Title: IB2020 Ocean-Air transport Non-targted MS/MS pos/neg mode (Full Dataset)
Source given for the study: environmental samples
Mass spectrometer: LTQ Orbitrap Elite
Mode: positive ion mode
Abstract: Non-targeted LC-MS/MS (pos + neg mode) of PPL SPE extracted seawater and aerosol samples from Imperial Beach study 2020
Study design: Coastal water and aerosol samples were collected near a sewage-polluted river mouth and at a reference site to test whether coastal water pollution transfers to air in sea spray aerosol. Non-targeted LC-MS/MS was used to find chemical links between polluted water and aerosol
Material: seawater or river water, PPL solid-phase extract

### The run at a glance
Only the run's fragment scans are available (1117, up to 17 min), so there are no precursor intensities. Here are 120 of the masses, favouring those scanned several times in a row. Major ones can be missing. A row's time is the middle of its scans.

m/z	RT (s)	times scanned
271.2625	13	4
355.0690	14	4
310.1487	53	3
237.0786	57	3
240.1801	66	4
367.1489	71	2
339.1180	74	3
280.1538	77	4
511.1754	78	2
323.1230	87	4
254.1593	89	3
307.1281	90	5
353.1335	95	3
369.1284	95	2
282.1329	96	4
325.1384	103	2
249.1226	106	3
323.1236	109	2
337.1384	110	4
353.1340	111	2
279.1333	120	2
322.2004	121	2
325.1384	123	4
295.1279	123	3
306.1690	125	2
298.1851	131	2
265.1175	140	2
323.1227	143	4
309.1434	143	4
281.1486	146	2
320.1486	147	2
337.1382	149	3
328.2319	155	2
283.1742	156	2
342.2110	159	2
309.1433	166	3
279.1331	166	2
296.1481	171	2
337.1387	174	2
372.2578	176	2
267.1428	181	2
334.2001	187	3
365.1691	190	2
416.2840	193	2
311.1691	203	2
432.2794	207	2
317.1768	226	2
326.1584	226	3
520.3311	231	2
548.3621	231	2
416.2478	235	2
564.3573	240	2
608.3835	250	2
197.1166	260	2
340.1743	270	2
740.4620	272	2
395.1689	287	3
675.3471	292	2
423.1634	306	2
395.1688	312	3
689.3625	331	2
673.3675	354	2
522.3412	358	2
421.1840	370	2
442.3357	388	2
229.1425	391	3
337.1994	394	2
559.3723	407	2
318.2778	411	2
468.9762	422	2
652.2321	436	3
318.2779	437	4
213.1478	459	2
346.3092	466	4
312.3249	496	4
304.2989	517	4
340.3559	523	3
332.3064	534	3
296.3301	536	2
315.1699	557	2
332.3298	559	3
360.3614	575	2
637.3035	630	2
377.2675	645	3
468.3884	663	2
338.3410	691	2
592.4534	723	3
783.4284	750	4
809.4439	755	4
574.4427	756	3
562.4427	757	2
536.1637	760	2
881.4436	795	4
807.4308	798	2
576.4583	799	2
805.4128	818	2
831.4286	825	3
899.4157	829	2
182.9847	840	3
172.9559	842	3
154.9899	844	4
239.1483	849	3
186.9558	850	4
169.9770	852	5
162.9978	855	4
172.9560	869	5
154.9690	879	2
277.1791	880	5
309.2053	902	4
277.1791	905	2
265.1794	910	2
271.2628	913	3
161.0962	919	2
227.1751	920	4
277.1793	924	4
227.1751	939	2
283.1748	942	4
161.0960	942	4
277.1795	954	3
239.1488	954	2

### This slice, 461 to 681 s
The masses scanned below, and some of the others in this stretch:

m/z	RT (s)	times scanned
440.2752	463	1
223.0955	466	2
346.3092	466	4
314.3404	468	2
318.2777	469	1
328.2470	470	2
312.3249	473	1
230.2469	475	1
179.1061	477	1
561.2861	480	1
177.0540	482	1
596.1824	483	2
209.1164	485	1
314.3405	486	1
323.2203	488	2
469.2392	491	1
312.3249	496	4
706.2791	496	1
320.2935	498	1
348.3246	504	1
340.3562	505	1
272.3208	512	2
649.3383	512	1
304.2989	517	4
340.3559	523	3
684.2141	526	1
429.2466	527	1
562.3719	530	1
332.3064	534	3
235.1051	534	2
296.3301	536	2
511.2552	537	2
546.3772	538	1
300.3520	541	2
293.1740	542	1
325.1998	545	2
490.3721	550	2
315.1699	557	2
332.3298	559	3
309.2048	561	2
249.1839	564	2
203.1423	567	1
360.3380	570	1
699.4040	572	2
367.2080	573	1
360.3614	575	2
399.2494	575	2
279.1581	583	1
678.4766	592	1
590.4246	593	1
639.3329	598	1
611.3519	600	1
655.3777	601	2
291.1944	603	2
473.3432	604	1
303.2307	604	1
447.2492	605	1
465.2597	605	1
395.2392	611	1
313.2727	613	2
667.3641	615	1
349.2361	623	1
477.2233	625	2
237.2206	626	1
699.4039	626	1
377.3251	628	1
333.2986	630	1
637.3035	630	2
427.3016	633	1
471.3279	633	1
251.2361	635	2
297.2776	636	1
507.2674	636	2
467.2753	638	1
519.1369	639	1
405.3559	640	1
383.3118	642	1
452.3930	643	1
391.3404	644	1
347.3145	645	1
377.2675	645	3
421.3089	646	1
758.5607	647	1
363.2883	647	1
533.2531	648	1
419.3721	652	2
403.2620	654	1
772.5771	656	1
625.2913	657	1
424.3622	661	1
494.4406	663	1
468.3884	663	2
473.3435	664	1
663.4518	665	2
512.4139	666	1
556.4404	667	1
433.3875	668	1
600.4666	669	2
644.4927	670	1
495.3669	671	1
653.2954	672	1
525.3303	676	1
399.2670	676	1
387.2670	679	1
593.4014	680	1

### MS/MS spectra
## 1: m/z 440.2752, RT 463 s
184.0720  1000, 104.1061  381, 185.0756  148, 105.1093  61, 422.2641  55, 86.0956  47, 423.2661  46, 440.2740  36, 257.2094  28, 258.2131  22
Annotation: LPC 12:0, C20H42NO7P, [M+H]+; lysophosphatidylcholine by its class-specific fragments. Branching and the place of the chain on the backbone are not determined.
Peak formulas, by exact mass: 86.0956: C5H12N+; 104.1061: C5H14NO+; 184.0720: C5H15NO4P+; 422.2641: C20H41NO6P+; 440.2740: C20H43NO7P+ (precursor)

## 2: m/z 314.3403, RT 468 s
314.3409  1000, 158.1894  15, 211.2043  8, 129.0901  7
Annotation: Composition C20H44NO+; not identified further.
Peak formulas, by exact mass: 158.1894: C10H24N+; 314.3409: C20H44NO+ (precursor)
Candidates for C20H44NO [M]+, with the chance of each: dimethyl-(nonoxymethyl)-octylazanium, CCCCCCCCCOC[N+](C)(C)CCCCCCCC 10%; something else 90%

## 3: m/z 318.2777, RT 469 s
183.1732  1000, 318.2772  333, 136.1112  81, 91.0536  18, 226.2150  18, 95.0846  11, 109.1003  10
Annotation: Composition C21H36NO+; not identified further. Class: Benzene and substituted derivatives.
Peak formulas, by exact mass: 136.1112: C9H14N+; 183.1732: C12H23O+; 318.2772: C21H36NO+ (precursor)

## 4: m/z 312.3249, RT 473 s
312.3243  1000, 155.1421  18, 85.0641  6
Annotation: Tentative composition C20H42NO+. A better scan would help confirm this.
Peak formulas, by exact mass: 85.0641: C5H9O+; 155.1421: C10H19O+; 312.3243: C20H42NO+ (precursor)

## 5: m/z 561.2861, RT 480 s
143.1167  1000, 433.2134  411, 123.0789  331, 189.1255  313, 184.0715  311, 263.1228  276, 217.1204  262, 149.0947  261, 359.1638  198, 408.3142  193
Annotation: By mass alone: 149.0947 C10H13O+, 143.1167 C7H15N2O+.

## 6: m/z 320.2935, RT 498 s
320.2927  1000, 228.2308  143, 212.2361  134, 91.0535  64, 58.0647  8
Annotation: C21H38NO+; most likely C21H38NO as [M]+. No structure assigned. Class: Benzene and substituted derivatives.
Peak formulas, by exact mass: 58.0647: C3H8N+; 91.0535: C7H7+; 212.2361: C14H30N+; 228.2308: C14H30NO+; 320.2927: C21H38NO+ (precursor)

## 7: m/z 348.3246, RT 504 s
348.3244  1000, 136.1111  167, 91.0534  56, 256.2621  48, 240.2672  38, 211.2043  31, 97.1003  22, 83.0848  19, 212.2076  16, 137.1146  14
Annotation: Composition C23H42NO+; not identified further. Class: Benzene and substituted derivatives.
Peak formulas, by exact mass: 83.0848: C6H11+; 91.0534: C7H7+; 97.1003: C7H13+; 136.1111: C9H14N+; 211.2043: C14H27O+; 240.2672: C16H34N+; 256.2621: C16H34NO+; 348.3244: C23H42NO+ (precursor)

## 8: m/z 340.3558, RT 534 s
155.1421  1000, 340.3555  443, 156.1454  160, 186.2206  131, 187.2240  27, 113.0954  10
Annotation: Composition C22H46NO+; not identified further.
Peak formulas, by exact mass: 155.1421: C10H19O+; 186.2206: C12H28N+; 340.3555: C22H46NO+ (precursor)

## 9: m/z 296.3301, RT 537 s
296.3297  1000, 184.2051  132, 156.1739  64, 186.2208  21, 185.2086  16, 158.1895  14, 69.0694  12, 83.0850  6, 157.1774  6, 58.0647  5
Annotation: Composition C20H42N+; not identified further.
Peak formulas, by exact mass: 69.0694: C5H9+; 83.0850: C6H11+; 156.1739: C10H22N+; 158.1895: C10H24N+; 184.2051: C12H26N+; 186.2208: C12H28N+; 296.3297: C20H42N+ (precursor)

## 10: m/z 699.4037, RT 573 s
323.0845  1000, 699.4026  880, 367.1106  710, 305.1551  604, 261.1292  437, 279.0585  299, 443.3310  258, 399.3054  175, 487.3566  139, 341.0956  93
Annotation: Tentatively CCCCCCCCCCCCCOCCOCCOCCOCCOCCOCCOCCOCCOCCOP(=O)(O)O or a related isomer (C31H65O13P, [M+Na]+). Class: Organic phosphoric acids and derivatives. Another ion of the same compound would help confirm this.
Peak formulas, by exact mass: 261.1292: C10H22NaO6+; 279.0585: C8H17NaO7P+; 305.1551: C12H26NaO7+; 323.0845: C10H21NaO8P+; 341.0956: C10H23NaO9P+; 367.1106: C12H25NaO9P+; 399.3054: C21H44NaO5+; 443.3310: C23H48NaO6+; 487.3566: C25H52NaO7+; 699.4026: C31H65NaO13P+ (precursor)

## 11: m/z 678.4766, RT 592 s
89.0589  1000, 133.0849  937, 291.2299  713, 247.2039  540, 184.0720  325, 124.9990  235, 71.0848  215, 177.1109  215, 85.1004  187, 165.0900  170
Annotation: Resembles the [M+NH4]+ spectrum of Nonoxynol-9 (CCCCCCCCCc1ccc(OCCOCCOCCOCCOCCOCCOCCOCCOCCO)cc1, m/z 634.4525); the precursor differs by +C2H4O. (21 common, 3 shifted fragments) Likely C35H64O11, observed as [M+NH4]+. The formula is firmer than the structure.
Peak formulas, by exact mass: 71.0848: C5H11+; 85.1004: C6H13+; 89.0589: C4H9O2+; 133.0849: C6H13O3+; 165.0900: C10H13O2+; 177.1109: C8H17O4+; 247.2039: C17H27O+; 291.2299: C19H31O2+

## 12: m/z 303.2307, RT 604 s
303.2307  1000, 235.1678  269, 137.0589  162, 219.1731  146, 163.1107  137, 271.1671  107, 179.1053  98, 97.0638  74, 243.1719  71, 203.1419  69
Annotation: Composition C20H31O2+; not identified further.
Peak formulas, by exact mass: 97.0638: C6H9O+; 137.0589: C8H9O2+; 163.1107: C11H15O+; 179.1053: C11H15O2+; 203.1419: C14H19O+; 219.1731: C15H23O+; 235.1678: C15H23O2+; 243.1719: C17H23O+; 303.2307: C20H31O2+ (precursor)

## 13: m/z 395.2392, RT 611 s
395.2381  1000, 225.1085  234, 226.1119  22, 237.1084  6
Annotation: Composition C20H36NaO6+; not identified further.
Peak formulas, by exact mass: 225.1085: C10H18NaO4+; 395.2381: C20H36NaO6+ (precursor)

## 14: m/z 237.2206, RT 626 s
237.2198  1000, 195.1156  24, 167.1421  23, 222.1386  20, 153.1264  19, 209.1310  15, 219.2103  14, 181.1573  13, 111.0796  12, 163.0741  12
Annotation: Composition C16H29O+; not identified further.
Peak formulas, by exact mass: 111.0796: C7H11O+; 153.1264: C10H17O+; 167.1421: C11H19O+; 181.1573: C12H21O+; 237.2198: C16H29O+ (precursor)

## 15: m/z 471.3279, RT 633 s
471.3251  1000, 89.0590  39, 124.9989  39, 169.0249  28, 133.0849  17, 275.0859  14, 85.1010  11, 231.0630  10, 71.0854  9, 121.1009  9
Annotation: Formula candidates: C24H48NaO7+, score 0.53. The first would be C24H48O7 as [M+Na]+. Assuming C24H48NaO7+: fragment formulas: 121.1009 C9H13+, 85.1010 C6H13+, 71.0854 C5H11+.

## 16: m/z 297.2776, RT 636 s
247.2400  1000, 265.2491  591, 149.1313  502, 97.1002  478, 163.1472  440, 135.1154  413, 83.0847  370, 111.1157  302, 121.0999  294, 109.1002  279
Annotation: A weak lead: FA 18:1 methyl ester, C19H36O2, [M+H]+.
Peak formulas, by exact mass: 83.0847: C6H11+; 97.1002: C7H13+; 109.1002: C8H13+; 111.1157: C8H15+; 121.0999: C9H13+; 135.1154: C10H15+; 149.1313: C11H17+; 163.1472: C12H19+; 247.2400: C18H31+

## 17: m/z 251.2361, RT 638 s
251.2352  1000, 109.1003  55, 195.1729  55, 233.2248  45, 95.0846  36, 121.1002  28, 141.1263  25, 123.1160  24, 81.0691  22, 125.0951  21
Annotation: C17H31O+; most likely C17H30O as [M+H]+. No structure assigned.
Peak formulas, by exact mass: 81.0691: C6H9+; 95.0846: C7H11+; 109.1003: C8H13+; 121.1002: C9H13+; 123.1160: C9H15+; 125.0951: C8H13O+; 141.1263: C9H17O+; 195.1729: C13H23O+; 233.2248: C17H29+; 251.2352: C17H31O+ (precursor)
Candidates for C17H30O [M+H]+, with the chance of each: 5,5-dimethyl-3-nonylcyclohex-2-en-1-one, CCCCCCCCCC1=CC(=O)CC(C)(C)C1 26%; something else 74%

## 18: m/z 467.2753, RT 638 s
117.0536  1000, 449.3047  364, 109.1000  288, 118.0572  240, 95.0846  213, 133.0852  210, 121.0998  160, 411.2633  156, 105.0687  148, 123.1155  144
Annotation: Tentative composition C22H44O8P+. The call may need more than this one scan.
Peak formulas, by exact mass: 95.0846: C7H11+; 105.0687: C8H9+; 109.1000: C8H13+; 117.0536: C5H9O3+; 121.0998: C9H13+; 123.1155: C9H15+; 133.0852: C6H13O3+

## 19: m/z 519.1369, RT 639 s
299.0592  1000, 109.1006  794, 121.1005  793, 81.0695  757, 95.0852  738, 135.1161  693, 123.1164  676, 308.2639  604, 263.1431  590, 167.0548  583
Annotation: Likely siloxane background ion. A better scan would help confirm this.

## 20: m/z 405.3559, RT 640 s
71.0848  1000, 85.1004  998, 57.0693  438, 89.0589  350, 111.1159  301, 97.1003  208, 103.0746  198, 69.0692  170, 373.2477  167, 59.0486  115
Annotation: C23H49O5+; most likely C23H48O5 as [M+H]+. No structure assigned.
Peak formulas, by exact mass: 57.0693: C4H9+; 59.0486: C3H7O+; 69.0692: C5H9+; 71.0848: C5H11+; 85.1004: C6H13+; 97.1003: C7H13+; 103.0746: C5H11O2+; 111.1159: C8H15+

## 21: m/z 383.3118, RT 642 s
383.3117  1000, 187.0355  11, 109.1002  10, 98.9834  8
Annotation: Composition C21H44NaO4+; not identified further. Another ion of the same compound would help confirm this.

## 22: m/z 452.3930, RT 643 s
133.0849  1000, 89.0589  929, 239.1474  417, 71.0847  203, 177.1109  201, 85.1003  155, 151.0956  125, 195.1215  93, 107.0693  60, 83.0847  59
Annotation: [M+NH4]+ of C24H50O6; probably CCCCCCCCCCCCCCOCCOCCOCCOCCOCCO or a near isomer. Class: Organooxygen compounds.
Peak formulas, by exact mass: 71.0847: C5H11+; 83.0847: C6H11+; 85.1003: C6H13+; 107.0693: C4H11O3+; 151.0956: C6H15O4+; 195.1215: C8H19O5+; 239.1474: C10H23O6+

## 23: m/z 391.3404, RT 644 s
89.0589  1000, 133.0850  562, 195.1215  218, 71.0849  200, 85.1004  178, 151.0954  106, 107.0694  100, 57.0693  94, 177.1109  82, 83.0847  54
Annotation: Tentatively 2-[2-[2-(2-tetradecoxyethoxy)ethoxy]ethoxy]ethanol, CCCCCCCCCCCCCCOCCOCCOCCOCCO or a related isomer (C22H46O5, [M+H]+). Class: Organooxygen compounds.
Peak formulas, by exact mass: 57.0693: C4H9+; 71.0849: C5H11+; 83.0847: C6H11+; 85.1004: C6H13+; 107.0694: C4H11O3+; 151.0954: C6H15O4+; 195.1215: C8H19O5+

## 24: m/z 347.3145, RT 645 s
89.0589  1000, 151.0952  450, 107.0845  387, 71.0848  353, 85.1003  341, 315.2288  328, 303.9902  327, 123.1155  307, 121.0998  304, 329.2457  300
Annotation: Tentative composition C20H43O4+.
Peak formulas, by exact mass: 71.0848: C5H11+; 85.1003: C6H13+; 107.0845: C8H11+; 121.0998: C9H13+; 123.1155: C9H15+; 151.0952: C6H15O4+
Candidates for C20H42O4 [M+H]+, with the chance of each: 2-[2-(2-tetradecoxyethoxy)ethoxy]ethanol, CCCCCCCCCCCCCCOCCOCCOCCO 38%; 2-[2-(2-tetradecan-2-yloxyethoxy)ethoxy]ethanol, CCCCCCCCCCCCC(C)OCCOCCOCCO 7%; 2-[2-(2-tetradecan-5-yloxyethoxy)ethoxy]ethanol, CCCCCCCCCC(CCCC)OCCOCCOCCO 3%; 2-[2-(2-tetradecan-7-yloxyethoxy)ethoxy]ethanol, CCCCCCCC(CCCCCC)OCCOCCOCCO 3%; icosane-1,2,3,4-tetrol, CCCCCCCCCCCCCCCCC(O)C(O)C(O)CO 3%; something else 46%

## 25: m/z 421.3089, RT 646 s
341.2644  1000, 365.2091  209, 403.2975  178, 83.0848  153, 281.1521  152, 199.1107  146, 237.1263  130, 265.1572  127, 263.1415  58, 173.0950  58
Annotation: Composition C29H41O2+; not identified further. A better scan would help confirm this.

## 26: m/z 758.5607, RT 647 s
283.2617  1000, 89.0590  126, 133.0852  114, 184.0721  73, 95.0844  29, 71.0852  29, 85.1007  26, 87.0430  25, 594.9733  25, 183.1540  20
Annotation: Tentatively CCCCCCCCCCCCCCCC(=O)OCCOCCOCCOCCOCCOCCOCCOCCOCCOCCOCCO or a related isomer (C38H76O13, [M+NH4]+).
Peak formulas, by exact mass: 89.0590: C4H9O2+; 133.0852: C6H13O3+; 283.2617: C18H35O2+

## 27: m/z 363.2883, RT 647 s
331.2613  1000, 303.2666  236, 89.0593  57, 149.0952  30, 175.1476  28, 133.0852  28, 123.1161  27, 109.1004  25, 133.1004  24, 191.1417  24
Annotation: C23H39O3+; most likely C23H38O3 as [M+H]+. No structure assigned.
Peak formulas, by exact mass: 303.2666: C21H35O+; 331.2613: C22H35O2+

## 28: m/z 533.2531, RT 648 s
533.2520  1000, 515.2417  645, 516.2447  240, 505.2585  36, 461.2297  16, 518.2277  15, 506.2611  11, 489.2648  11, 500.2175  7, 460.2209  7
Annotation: Tentative composition C33H33N4O3+.
Peak formulas, by exact mass: 515.2417: C33H31N4O2+; 533.2520: C33H33N4O3+ (precursor)

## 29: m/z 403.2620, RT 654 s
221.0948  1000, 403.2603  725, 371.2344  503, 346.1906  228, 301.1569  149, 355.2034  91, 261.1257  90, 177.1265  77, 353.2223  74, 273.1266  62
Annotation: Tentative composition C28H35O2+.
Peak formulas, by exact mass: 177.1265: C12H17O+; 221.0948: C16H13O+; 261.1257: C19H17O+; 301.1569: C22H21O+; 346.1906: C24H26O2+•; 355.2034: C26H27O+; 371.2344: C27H31O+; 403.2603: C28H35O2+ (precursor)

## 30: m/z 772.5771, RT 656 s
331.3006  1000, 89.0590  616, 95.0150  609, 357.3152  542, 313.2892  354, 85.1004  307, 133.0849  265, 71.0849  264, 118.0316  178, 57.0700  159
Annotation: By mass alone: 133.0849 C6H13O3+, 89.0590 C4H9O2+, 85.1004 C6H13+, 71.0849 C5H11+, 57.0700 C4H9+.

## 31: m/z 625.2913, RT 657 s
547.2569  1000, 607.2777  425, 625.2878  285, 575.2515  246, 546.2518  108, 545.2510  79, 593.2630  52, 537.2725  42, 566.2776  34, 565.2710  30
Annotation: Level 4: C32H38F2N6O5 | [M+H]+.
Peak formulas, by exact mass: 545.2510: C31H34FN4O4+; 575.2515: C31H34FN5O5+•; 593.2630: C31H35F2N6O4+; 607.2777: C32H37F2N6O4+; 625.2878: C32H39F2N6O5+ (precursor)

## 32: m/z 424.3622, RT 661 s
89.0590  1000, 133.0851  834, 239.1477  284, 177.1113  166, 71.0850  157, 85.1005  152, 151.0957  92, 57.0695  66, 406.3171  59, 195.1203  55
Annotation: [M+NH4]+ of C22H46O6; probably Laureth-5, CCCCCCCCCCCCOCCOCCOCCOCCOCCO or a near isomer. Class: Organooxygen compounds.
Peak formulas, by exact mass: 57.0695: C4H9+; 71.0850: C5H11+; 85.1005: C6H13+; 151.0957: C6H15O4+; 239.1477: C10H23O6+

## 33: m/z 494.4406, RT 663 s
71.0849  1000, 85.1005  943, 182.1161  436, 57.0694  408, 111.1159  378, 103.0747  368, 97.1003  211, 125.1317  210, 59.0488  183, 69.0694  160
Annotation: Composition C27H60NO6+; not identified further. Class: Organooxygen compounds.
Peak formulas, by exact mass: 57.0694: C4H9+; 59.0488: C3H7O+; 69.0694: C5H9+; 71.0849: C5H11+; 85.1005: C6H13+; 97.1003: C7H13+; 103.0747: C5H11O2+; 111.1159: C8H15+; 125.1317: C9H17+; 182.1161: C10H16NO2+

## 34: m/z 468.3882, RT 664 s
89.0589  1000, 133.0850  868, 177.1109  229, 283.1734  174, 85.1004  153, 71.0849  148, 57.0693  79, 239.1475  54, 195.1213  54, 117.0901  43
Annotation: C24H54NO7+; most likely C24H50O7 as [M+NH4]+. No structure assigned. Class: Organooxygen compounds.
Peak formulas, by exact mass: 57.0693: C4H9+; 71.0849: C5H11+; 85.1004: C6H13+; 117.0901: C6H13O2+; 195.1213: C8H19O5+; 239.1475: C10H23O6+; 283.1734: C12H27O7+
Candidates for C24H50O7 [M+NH4]+, with the chance of each: Hexaethylene glycol monododecyl ether, CCCCCCCCCCCCOCCOCCOCCOCCOCCOCCO 38%; CCCCCCCCCCC(C)OCCOCCOCCOCCOCCOCCO (in silico) 5%; something else 57%

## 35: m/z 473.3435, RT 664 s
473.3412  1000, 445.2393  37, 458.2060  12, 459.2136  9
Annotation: Elutes with scan 34, and together they fit one molecule, C24H50O7, as [M+NH4]+ there and [M+Na]+ here. The ion is then C24H50NaO7+.

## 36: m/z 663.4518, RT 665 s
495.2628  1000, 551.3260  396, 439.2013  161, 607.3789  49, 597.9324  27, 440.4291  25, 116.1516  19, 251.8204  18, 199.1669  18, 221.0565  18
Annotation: Likely Tris(2,4-di-tert-butylphenyl)phosphate, CC(C)(C)c1ccc(OP(=O)(Oc2ccc(C(C)(C)C)cc2C(C)(C)C)Oc2ccc(C(C)(C)C)cc2C(C)(C)C)c(C(C)(C)C)c1 (C42H63O4P, [M+H]+). Class: Organic phosphoric acids and derivatives.
Peak formulas, by exact mass: 439.2013: C26H32O4P+; 495.2628: C30H40O4P+; 551.3260: C34H48O4P+
Candidates for C42H63O4P [M+H]+, with the chance of each: Tris(2,4-di-tert-butylphenyl)phosphate, CC(C)(C)c1ccc(OP(=O)(Oc2ccc(C(C)(C)C)cc2C(C)(C)C)Oc2ccc(C(C)(C)C)cc2C(C)(C)C)c(C(C)(C)C)c1 79%; tris(3,5-ditert-butylphenyl) phosphate, CC(C)(C)c1cc(OP(=O)(Oc2cc(C(C)(C)C)cc(C(C)(C)C)c2)Oc2cc(C(C)(C)C)cc(C(C)(C)C)c2)cc(C(C)(C)C)c1 4%; something else 17%

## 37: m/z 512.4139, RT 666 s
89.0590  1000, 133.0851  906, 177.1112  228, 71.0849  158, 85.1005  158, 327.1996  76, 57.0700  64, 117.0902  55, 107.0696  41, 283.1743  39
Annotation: Tentatively Dodecylheptaglycol, CCCCCCCCCCCCOCCOCCOCCOCCOCCOCCOCCO or a related isomer (C26H54O8, [M+NH4]+). Class: Organooxygen compounds.
Peak formulas, by exact mass: 57.0700: C4H9+; 71.0849: C5H11+; 85.1005: C6H13+; 89.0590: C4H9O2+; 107.0696: C4H11O3+; 117.0902: C6H13O2+; 133.0851: C6H13O3+; 177.1112: C8H17O4+; 327.1996: C14H31O8+

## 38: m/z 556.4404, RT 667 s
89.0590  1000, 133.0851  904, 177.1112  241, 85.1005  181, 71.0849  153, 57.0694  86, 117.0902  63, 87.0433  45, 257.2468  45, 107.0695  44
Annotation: Tentatively Octaethylene glycol monododecyl ether, CCCCCCCCCCCCOCCOCCOCCOCCOCCOCCOCCOCCO or a related isomer (C28H58O9, [M+NH4]+). Class: Organooxygen compounds.
Peak formulas, by exact mass: 57.0694: C4H9+; 71.0849: C5H11+; 85.1005: C6H13+; 87.0433: C4H7O2+; 89.0590: C4H9O2+; 107.0695: C4H11O3+; 117.0902: C6H13O2+; 133.0851: C6H13O3+; 177.1112: C8H17O4+

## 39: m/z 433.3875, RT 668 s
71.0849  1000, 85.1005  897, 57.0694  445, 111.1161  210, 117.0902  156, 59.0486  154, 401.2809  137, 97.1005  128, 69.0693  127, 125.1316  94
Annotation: C25H53O5+; most likely C25H52O5 as [M+H]+. No structure assigned. Class: Organooxygen compounds.
Peak formulas, by exact mass: 57.0694: C4H9+; 59.0486: C3H7O+; 69.0693: C5H9+; 71.0849: C5H11+; 85.1005: C6H13+; 97.1005: C7H13+; 111.1161: C8H15+; 117.0902: C6H13O2+; 125.1316: C9H17+
Candidates for C25H52O5 [M+H]+, with the chance of each: CCCCCCCCCCCCCOCC(C)OCC(C)OCC(C)OCC(C)O (in silico) 16%; something else 84%

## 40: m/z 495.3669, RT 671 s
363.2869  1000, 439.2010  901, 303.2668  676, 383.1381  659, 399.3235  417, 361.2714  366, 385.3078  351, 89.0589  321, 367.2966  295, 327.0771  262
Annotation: C29H51O6+; most likely C29H50O6 as [M+H]+. No structure assigned.
Peak formulas, by exact mass: 303.2668: C21H35O+; 361.2714: C23H37O3+; 363.2869: C23H39O3+; 367.2966: C26H39O+; 385.3078: C26H41O2+; 399.3235: C27H43O2+

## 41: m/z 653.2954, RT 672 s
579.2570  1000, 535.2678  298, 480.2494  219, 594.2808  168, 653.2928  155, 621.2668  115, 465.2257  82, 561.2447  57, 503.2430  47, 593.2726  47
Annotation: C37H41N4O7+; most likely C37H40N4O7 as [M+H]+. No structure assigned. Class: Tetrapyrroles and derivatives.
Peak formulas, by exact mass: 480.2494: C32H34NO3+; 535.2678: C33H35N4O3+; 561.2447: C34H33N4O4+; 579.2570: C34H35N4O5+; 593.2726: C35H37N4O5+; 621.2668: C36H37N4O6+; 653.2928: C37H41N4O7+ (precursor)
Candidates for C37H40N4O7 [M+H]+, with the chance of each: C=Cc1c(C)c2cc3nc(c4c5nc(cc6[nH]c(cc1[nH]2)c(C)c6CC)C(C)=C5C(=O)OC4(OC)C(=O)OC)C(CCC(=O)OC)C3C 30%; C=Cc1c2[nH]c(c1C)C=C1N=C(C(=C(O)C(=O)OC)C3=NC(=CC4=NC(=C2)C(C)=C4CC)C(C)=C3C(=O)OC)C(CCC(=O)OC)C1C 24%; CCC1=C(C=O)c2cc3[nH]c(cc4nc(c5c6[nH]c(cc1n2)c(C)c6C(=O)C5(OC)C(=O)OC)C(CCC(=O)OC)C4C)c(C)c3CC (in silico) 3%; something else 43%

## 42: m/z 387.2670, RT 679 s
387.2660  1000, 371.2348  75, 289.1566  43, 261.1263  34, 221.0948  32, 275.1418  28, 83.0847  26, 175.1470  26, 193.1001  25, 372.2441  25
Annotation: Level 4: C28H35O+.
Peak formulas, by exact mass: 83.0847: C6H11+; 175.1470: C13H19+; 193.1001: C15H13+; 221.0948: C16H13O+; 261.1263: C19H17O+; 275.1418: C20H19O+; 289.1566: C21H21O+; 371.2348: C27H31O+; 387.2660: C28H35O+ (precursor)

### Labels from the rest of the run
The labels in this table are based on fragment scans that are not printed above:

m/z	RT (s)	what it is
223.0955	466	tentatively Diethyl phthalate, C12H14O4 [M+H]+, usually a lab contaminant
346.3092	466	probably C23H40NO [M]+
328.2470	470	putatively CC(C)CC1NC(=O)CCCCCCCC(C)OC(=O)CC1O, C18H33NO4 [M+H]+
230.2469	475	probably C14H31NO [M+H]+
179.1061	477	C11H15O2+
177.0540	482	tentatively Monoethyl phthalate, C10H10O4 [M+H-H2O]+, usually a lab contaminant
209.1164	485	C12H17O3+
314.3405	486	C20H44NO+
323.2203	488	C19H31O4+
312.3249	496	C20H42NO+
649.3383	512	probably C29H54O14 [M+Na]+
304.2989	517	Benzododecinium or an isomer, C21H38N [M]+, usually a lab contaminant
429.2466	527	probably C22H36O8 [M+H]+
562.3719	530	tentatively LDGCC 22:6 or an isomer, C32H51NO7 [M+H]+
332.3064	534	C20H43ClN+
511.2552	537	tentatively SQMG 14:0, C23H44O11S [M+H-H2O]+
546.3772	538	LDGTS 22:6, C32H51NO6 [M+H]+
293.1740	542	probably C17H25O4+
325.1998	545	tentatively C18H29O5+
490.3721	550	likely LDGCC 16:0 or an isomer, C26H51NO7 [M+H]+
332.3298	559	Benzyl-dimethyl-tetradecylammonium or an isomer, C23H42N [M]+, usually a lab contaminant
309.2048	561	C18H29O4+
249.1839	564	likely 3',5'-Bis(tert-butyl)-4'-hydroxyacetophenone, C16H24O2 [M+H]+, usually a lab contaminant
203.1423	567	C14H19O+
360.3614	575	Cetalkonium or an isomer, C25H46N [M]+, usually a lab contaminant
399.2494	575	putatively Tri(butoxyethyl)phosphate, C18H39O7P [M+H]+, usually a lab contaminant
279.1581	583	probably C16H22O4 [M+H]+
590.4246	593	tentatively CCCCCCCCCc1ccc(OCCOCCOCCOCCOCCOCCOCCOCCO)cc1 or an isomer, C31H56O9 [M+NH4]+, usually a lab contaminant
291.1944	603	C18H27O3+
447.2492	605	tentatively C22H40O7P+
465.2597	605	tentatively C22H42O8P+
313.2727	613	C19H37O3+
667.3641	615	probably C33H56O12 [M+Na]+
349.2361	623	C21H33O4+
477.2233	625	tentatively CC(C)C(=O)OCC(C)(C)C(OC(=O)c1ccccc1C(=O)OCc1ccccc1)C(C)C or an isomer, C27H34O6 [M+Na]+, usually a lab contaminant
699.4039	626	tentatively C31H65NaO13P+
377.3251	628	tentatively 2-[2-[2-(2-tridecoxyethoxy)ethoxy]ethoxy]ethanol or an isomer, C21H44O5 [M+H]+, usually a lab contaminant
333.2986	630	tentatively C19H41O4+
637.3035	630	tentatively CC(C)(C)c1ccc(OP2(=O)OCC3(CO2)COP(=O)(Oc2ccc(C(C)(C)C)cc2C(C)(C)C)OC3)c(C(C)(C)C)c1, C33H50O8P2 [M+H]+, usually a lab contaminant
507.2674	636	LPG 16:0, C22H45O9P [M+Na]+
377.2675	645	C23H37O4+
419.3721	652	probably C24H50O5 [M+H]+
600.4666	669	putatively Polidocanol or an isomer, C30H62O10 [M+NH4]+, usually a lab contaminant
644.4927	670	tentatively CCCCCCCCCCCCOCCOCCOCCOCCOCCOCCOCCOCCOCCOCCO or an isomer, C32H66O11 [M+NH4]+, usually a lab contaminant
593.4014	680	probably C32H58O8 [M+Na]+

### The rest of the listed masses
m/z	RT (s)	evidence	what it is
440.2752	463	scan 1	LPC 12:0, C20H42NO7P [M+H]+
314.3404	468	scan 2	C20H44NO+
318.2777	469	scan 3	C21H36NO+
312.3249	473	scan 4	tentatively C20H42NO+
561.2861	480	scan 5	not assigned
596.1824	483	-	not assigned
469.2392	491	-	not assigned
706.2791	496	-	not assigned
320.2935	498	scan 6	probably C21H38NO [M]+
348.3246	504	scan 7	C23H42NO+
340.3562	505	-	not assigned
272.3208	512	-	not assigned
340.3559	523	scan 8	C22H46NO+
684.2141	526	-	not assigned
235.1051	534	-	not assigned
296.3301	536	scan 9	C20H42N+
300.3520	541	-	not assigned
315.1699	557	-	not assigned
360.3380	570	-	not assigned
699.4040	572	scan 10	tentatively CCCCCCCCCCCCCOCCOCCOCCOCCOCCOCCOCCOCCOCCOP(=O)(O)O or an isomer, C31H65O13P [M+Na]+, usually a lab contaminant
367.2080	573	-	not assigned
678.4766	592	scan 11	probably C35H64O11 [M+NH4]+
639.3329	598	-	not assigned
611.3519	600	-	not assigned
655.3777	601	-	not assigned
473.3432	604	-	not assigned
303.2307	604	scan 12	C20H31O2+
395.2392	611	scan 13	C20H36NaO6+
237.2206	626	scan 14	C16H29O+
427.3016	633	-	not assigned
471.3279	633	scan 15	not assigned
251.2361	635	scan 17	probably C17H30O [M+H]+
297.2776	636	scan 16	tentatively FA 18:1 methyl ester, C19H36O2 [M+H]+
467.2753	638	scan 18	tentatively C22H44O8P+
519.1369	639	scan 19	probably a siloxane background ion
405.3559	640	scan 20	probably C23H48O5 [M+H]+
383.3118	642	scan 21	probably C21H44NaO4+
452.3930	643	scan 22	likely CCCCCCCCCCCCCCOCCOCCOCCOCCOCCO or an isomer, C24H50O6 [M+NH4]+, usually a lab contaminant
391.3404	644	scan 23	tentatively 2-[2-[2-(2-tetradecoxyethoxy)ethoxy]ethoxy]ethanol or an isomer, C22H46O5 [M+H]+, usually a lab contaminant
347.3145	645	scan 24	tentatively C20H43O4+
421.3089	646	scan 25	probably C29H41O2+
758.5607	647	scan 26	tentatively CCCCCCCCCCCCCCCC(=O)OCCOCCOCCOCCOCCOCCOCCOCCOCCOCCOCCO or an isomer, C38H76O13 [M+NH4]+, usually a lab contaminant
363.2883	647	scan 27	probably C23H38O3 [M+H]+
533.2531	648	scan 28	tentatively C33H33N4O3+
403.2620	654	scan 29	tentatively C28H35O2+
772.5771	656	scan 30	not assigned
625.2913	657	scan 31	probably C32H38F2N6O5 [M+H]+
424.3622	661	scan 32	likely Laureth-5 or an isomer, C22H46O6 [M+NH4]+, usually a lab contaminant
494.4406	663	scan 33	C27H60NO6+
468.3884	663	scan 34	probably C24H50O7 [M+NH4]+, in a PEG-type series, so probably a contaminant
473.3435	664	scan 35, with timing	probably [M+Na]+ of the molecule that gives 468.3884 (C24H50O7), in a PEG-type series, so probably a contaminant
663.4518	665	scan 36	likely Tris(2,4-di-tert-butylphenyl)phosphate, C42H63O4P [M+H]+, usually a lab contaminant
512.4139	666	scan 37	tentatively Dodecylheptaglycol or an isomer, C26H54O8 [M+NH4]+, usually a lab contaminant
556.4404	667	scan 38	tentatively Octaethylene glycol monododecyl ether or an isomer, C28H58O9 [M+NH4]+, usually a lab contaminant
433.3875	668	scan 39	probably C25H52O5 [M+H]+
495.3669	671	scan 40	probably C29H50O6 [M+H]+
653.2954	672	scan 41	probably C37H40N4O7 [M+H]+
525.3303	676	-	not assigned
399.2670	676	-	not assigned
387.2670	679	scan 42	C28H35O+

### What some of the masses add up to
- At 663 s, 2 masses probably come from one molecule, C24H50O7, in a PEG-type series, so probably a contaminant: 468.3884 [M+NH4]+ and 473.3435 [M+Na]+.